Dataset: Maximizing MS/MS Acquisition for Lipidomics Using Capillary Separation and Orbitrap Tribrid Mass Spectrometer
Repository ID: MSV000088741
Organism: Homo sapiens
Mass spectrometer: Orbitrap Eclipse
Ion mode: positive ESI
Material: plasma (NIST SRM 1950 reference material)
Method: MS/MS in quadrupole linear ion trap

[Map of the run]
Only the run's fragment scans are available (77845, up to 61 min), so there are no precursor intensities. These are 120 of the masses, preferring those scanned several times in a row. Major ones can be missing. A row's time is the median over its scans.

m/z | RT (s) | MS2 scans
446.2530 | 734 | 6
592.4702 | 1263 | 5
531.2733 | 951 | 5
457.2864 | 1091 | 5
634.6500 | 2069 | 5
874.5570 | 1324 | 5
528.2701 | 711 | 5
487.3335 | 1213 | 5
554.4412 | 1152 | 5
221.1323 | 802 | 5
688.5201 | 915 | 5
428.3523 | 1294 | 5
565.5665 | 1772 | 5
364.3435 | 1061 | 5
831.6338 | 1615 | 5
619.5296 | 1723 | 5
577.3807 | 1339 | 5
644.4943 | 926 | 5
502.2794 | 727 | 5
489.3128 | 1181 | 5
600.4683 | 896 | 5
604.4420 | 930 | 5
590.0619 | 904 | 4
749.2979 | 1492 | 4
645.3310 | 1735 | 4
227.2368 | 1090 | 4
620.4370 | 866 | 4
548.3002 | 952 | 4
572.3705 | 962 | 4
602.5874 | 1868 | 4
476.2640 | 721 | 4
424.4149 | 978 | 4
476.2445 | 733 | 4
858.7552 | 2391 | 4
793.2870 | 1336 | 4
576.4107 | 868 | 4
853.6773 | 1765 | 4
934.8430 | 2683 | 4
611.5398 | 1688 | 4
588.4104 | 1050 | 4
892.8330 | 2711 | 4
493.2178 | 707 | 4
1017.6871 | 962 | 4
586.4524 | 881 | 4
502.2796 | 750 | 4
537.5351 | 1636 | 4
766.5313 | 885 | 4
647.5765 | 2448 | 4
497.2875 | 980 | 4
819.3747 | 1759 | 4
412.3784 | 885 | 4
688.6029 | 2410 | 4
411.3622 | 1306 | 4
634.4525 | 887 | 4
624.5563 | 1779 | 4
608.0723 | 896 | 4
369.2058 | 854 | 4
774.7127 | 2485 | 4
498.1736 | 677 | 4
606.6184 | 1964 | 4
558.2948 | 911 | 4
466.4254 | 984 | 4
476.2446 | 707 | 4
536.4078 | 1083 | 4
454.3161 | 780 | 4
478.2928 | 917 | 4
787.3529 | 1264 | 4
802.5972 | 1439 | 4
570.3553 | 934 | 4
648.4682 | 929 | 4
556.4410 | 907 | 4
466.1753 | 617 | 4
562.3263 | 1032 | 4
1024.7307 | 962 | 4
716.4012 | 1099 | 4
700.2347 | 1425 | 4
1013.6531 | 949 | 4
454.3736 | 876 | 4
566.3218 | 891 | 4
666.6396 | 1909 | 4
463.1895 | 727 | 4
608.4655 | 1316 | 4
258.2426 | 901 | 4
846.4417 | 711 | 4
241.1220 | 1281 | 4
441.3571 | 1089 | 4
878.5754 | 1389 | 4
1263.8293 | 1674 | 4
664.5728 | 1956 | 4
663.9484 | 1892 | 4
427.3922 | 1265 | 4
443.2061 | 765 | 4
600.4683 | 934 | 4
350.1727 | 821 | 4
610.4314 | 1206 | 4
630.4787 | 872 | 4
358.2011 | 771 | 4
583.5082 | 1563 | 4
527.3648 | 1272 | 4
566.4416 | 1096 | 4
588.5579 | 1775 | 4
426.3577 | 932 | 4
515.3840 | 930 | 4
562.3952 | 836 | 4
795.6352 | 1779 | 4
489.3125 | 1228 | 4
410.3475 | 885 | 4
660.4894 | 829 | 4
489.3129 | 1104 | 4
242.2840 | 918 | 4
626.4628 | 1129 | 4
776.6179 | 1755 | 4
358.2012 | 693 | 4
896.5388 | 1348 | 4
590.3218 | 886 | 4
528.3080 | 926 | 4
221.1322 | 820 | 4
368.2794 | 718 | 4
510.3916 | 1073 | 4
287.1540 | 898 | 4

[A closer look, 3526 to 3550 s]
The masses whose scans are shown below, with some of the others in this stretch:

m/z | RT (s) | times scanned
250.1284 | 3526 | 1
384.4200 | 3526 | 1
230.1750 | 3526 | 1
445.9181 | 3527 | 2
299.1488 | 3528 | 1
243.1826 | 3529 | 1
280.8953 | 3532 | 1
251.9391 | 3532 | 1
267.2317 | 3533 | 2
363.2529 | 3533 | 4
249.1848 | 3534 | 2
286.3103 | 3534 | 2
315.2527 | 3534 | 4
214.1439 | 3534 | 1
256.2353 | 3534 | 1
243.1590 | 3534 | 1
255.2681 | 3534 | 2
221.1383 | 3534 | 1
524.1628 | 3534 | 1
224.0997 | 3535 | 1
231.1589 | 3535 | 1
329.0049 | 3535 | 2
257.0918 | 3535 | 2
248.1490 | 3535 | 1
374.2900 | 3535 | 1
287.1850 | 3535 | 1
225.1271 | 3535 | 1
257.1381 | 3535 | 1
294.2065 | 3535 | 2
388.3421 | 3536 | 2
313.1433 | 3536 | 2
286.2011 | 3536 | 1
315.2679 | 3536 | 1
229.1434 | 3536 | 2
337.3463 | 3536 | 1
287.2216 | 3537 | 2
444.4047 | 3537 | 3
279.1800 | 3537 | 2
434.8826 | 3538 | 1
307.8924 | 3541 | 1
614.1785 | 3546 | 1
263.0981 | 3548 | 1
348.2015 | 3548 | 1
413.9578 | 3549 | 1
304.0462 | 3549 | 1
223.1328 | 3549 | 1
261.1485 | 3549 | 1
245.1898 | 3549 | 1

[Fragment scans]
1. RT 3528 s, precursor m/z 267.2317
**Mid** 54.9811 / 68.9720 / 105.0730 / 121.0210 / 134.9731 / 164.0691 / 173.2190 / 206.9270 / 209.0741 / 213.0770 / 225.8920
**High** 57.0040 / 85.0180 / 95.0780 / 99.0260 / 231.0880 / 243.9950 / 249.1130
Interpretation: Ion formula probably C17H31O2+. Much of the strong signal is not assigned to this ion.

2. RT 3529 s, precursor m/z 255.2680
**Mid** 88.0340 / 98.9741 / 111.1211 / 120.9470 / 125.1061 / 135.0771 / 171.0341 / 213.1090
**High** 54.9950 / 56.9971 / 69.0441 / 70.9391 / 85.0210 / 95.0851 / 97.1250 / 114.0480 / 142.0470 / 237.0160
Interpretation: No annotation.

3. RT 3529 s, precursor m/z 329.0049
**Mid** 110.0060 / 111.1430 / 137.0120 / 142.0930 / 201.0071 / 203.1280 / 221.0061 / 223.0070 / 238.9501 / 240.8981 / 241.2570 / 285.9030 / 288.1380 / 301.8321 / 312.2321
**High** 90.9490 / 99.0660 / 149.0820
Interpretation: No confident match or formula.

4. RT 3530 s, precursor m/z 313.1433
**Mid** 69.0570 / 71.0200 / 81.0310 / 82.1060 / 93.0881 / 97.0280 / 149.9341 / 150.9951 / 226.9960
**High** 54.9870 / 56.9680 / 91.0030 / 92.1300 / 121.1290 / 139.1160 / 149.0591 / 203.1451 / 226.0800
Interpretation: Ion formula probably C19H21O4+. Much of the strong signal is not assigned to this ion.

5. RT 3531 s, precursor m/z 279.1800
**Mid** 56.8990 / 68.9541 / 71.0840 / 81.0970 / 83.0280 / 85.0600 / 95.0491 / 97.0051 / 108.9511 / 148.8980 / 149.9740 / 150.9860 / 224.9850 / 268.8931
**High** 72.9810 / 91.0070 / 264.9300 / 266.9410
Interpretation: Unassigned.

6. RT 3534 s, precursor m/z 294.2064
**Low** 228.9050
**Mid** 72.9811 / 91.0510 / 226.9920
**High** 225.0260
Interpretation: Ion formula probably C17H28NO3+. This scan alone may not settle the call. Much of the strong signal is not assigned to this ion.

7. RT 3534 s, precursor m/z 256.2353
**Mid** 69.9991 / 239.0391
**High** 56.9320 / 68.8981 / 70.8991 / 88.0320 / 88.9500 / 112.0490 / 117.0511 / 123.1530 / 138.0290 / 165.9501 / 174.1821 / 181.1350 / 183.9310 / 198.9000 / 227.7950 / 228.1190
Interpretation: No annotation.

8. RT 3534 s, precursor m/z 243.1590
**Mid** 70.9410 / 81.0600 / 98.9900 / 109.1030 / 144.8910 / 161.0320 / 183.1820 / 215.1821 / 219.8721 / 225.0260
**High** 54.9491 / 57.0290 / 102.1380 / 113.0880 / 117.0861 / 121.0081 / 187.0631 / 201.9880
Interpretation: Not annotated.

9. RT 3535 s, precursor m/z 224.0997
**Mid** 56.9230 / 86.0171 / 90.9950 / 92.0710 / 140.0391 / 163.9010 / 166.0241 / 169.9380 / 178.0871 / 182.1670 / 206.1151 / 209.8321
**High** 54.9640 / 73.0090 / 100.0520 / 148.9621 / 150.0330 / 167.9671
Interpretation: No confident match or formula.

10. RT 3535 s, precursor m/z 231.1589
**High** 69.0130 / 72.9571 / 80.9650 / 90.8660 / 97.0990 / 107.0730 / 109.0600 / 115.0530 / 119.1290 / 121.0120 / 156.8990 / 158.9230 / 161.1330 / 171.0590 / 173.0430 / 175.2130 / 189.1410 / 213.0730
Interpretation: No confident match or formula.

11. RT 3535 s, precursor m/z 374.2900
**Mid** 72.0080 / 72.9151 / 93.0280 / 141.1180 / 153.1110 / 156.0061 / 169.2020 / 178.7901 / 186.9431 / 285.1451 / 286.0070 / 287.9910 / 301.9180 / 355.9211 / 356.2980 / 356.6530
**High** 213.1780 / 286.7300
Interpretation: Ion formula probably C20H40NO5+. Much of the strong signal is not assigned to this ion.

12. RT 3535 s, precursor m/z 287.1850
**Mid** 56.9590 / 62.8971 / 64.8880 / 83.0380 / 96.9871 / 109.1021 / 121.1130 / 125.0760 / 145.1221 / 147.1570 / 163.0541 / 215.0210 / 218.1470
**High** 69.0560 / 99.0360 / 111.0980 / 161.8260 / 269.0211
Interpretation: No annotation.

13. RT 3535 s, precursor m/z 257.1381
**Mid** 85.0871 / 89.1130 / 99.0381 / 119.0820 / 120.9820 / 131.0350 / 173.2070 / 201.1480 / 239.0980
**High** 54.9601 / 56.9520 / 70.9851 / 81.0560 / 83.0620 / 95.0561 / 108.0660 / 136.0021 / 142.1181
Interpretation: Ion formula probably C13H21O5+. This ion alone may not settle the call. Much of the strong signal is not assigned to this ion.

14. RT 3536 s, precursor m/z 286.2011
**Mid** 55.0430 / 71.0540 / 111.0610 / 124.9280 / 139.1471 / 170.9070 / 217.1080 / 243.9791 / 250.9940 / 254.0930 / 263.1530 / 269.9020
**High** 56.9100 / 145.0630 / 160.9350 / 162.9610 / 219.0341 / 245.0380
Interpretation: Ion formula probably C15H28NO4+. This ion alone may not settle the call. Much of the strong signal is not assigned to this ion.

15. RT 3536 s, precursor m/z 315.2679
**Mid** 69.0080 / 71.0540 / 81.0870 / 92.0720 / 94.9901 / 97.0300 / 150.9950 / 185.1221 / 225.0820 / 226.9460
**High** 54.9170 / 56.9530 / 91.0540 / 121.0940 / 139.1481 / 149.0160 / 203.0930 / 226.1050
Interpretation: No annotation.

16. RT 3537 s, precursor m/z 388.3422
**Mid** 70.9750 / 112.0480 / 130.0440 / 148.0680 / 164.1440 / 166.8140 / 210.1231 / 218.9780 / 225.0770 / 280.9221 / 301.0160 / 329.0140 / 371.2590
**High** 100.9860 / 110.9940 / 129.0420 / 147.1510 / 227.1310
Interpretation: Ion formula probably C22H46NO4+. Much of the strong signal is not assigned to this ion.

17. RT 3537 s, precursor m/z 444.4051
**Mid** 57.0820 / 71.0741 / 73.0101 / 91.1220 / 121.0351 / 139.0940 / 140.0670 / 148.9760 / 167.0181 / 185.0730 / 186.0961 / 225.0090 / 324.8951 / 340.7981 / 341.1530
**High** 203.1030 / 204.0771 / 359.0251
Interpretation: Ion formula probably C26H54NO4+. Much of the strong signal is not assigned to this ion.

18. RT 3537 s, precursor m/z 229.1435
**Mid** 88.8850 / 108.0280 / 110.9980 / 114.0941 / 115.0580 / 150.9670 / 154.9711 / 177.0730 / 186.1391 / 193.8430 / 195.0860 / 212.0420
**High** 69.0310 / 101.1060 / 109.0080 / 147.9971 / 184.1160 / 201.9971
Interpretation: Ion formula probably C12H21O4+. This scan alone may not settle the call. Much of the strong signal is not assigned to this ion.

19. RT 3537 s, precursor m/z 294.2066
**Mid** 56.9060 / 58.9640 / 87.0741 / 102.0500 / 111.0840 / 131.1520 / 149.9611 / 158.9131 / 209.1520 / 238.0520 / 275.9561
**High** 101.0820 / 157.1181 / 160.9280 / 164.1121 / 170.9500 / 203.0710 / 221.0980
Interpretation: Ion formula probably C17H28NO3+. Much of the strong signal is not assigned to this ion.

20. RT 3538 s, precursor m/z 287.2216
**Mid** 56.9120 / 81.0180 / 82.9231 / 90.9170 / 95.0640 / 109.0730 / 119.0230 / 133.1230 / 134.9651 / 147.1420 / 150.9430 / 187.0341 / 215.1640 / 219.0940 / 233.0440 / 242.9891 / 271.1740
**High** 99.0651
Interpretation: Ion formula probably C16H31O4+. Much of the strong signal is not assigned to this ion.

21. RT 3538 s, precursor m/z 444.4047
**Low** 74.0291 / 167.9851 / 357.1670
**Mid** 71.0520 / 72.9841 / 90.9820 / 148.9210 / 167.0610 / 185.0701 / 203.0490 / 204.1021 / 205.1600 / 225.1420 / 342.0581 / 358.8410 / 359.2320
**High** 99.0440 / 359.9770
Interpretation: Ion formula probably C26H54NO4+.

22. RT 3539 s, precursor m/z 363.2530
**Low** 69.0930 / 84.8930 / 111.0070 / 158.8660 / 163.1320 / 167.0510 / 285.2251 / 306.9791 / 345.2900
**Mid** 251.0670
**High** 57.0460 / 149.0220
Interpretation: [M+H]+ of C22H34O4; a weak lead is Diheptyl phthalate, CCCCCCCOC(=O)c1ccccc1C(=O)OCCCCCCC or something close to it. Class: Benzene and substituted derivatives.
Annotated peaks:
149.0220 C8H5O3+

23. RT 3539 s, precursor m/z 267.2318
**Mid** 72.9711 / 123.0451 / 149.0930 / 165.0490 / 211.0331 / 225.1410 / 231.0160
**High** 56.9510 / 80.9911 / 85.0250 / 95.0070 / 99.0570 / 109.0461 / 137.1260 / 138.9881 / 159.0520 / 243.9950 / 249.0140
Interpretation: Ion formula probably C17H31O2+. Much of the strong signal is not assigned to this ion.

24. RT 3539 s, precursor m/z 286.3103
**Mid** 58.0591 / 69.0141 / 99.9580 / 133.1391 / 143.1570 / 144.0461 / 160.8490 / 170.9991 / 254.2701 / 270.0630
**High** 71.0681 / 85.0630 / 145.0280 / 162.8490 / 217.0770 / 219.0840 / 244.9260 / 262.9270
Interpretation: Ion formula probably C18H40NO+. Much of the strong signal is not assigned to this ion.

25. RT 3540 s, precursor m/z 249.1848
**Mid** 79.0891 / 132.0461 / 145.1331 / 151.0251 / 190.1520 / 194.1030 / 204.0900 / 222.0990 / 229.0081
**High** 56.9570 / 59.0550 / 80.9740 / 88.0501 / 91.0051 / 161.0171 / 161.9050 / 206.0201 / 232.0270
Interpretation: Ion formula probably C16H25O2+. Much of the strong signal is not assigned to this ion.

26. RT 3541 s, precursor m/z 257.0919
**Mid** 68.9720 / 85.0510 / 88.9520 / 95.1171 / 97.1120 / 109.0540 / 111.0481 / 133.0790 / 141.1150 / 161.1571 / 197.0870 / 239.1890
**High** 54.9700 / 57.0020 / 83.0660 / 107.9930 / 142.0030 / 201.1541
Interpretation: No annotation.

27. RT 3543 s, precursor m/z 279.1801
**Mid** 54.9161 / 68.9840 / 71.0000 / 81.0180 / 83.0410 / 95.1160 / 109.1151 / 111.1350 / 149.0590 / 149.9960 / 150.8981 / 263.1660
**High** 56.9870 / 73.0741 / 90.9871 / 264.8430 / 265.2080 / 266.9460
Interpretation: No annotation.

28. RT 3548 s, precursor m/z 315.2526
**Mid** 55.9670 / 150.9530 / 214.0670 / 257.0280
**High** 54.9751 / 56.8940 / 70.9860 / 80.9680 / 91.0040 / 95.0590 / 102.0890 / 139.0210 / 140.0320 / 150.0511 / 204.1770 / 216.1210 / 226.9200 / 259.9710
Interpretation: Ion formula probably C18H35O4+. This spectrum alone may not be enough to confirm it. Much of the strong signal is not assigned to this ion.

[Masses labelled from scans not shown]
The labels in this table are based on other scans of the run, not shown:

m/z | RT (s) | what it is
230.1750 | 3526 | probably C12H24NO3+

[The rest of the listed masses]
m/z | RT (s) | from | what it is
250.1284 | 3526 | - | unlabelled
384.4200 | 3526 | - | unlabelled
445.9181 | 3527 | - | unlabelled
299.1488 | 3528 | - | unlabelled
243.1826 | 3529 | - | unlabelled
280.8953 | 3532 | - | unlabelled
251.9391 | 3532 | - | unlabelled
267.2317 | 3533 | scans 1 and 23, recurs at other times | tentatively C17H31O2+ (the spectrum may be mixed) (perhaps background, or a peak's tail)
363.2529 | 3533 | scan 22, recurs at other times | tentatively Diheptyl phthalate or an isomer, C22H34O4 [M+H]+, usually a lab contaminant (perhaps background, or a peak's tail)
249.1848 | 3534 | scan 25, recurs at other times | tentatively C16H25O2+ (the spectrum may be mixed) (perhaps background, or a peak's tail)
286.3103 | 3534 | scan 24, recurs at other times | tentatively C18H40NO+ (the spectrum may be mixed) (perhaps background, or a peak's tail)
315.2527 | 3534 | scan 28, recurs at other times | tentatively C18H35O4+ (the spectrum may be mixed) (perhaps background, or a peak's tail)
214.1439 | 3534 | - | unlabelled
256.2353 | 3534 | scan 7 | unlabelled
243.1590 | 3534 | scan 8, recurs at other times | unlabelled (perhaps background, or a peak's tail)
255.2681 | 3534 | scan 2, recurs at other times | unlabelled (perhaps background, or a peak's tail)
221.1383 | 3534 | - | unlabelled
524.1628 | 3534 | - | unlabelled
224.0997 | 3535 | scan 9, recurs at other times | unlabelled (perhaps background, or a peak's tail)
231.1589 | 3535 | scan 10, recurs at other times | unlabelled (perhaps background, or a peak's tail)
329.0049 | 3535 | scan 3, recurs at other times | unlabelled (perhaps background, or a peak's tail)
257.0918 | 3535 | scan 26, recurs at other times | unlabelled (perhaps background, or a peak's tail)
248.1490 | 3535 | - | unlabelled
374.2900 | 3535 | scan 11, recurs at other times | tentatively C20H40NO5+ (the spectrum may be mixed) (perhaps background, or a peak's tail)
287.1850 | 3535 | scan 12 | unlabelled
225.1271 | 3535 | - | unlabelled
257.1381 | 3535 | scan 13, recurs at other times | tentatively C13H21O5+ (the spectrum may be mixed) (perhaps background, or a peak's tail)
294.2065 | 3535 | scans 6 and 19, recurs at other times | tentatively C17H28NO3+ (the spectrum may be mixed) (perhaps background, or a peak's tail)
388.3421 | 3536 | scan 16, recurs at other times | tentatively C22H46NO4+ (the spectrum may be mixed) (perhaps background, or a peak's tail)
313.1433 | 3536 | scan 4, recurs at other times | tentatively C19H21O4+ (the spectrum may be mixed) (perhaps background, or a peak's tail)
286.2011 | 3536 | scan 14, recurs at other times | tentatively C15H28NO4+ (the spectrum may be mixed) (perhaps background, or a peak's tail)
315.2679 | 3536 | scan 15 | unlabelled
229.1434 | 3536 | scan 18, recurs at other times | tentatively C12H21O4+ (the spectrum may be mixed) (perhaps background, or a peak's tail)
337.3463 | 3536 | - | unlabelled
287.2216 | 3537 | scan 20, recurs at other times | tentatively C16H31O4+ (the spectrum may be mixed) (perhaps background, or a peak's tail)
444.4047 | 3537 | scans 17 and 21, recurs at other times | tentatively C26H54NO4+ (the spectrum may be mixed) (perhaps background, or a peak's tail)
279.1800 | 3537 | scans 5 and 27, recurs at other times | unlabelled (perhaps background, or a peak's tail)
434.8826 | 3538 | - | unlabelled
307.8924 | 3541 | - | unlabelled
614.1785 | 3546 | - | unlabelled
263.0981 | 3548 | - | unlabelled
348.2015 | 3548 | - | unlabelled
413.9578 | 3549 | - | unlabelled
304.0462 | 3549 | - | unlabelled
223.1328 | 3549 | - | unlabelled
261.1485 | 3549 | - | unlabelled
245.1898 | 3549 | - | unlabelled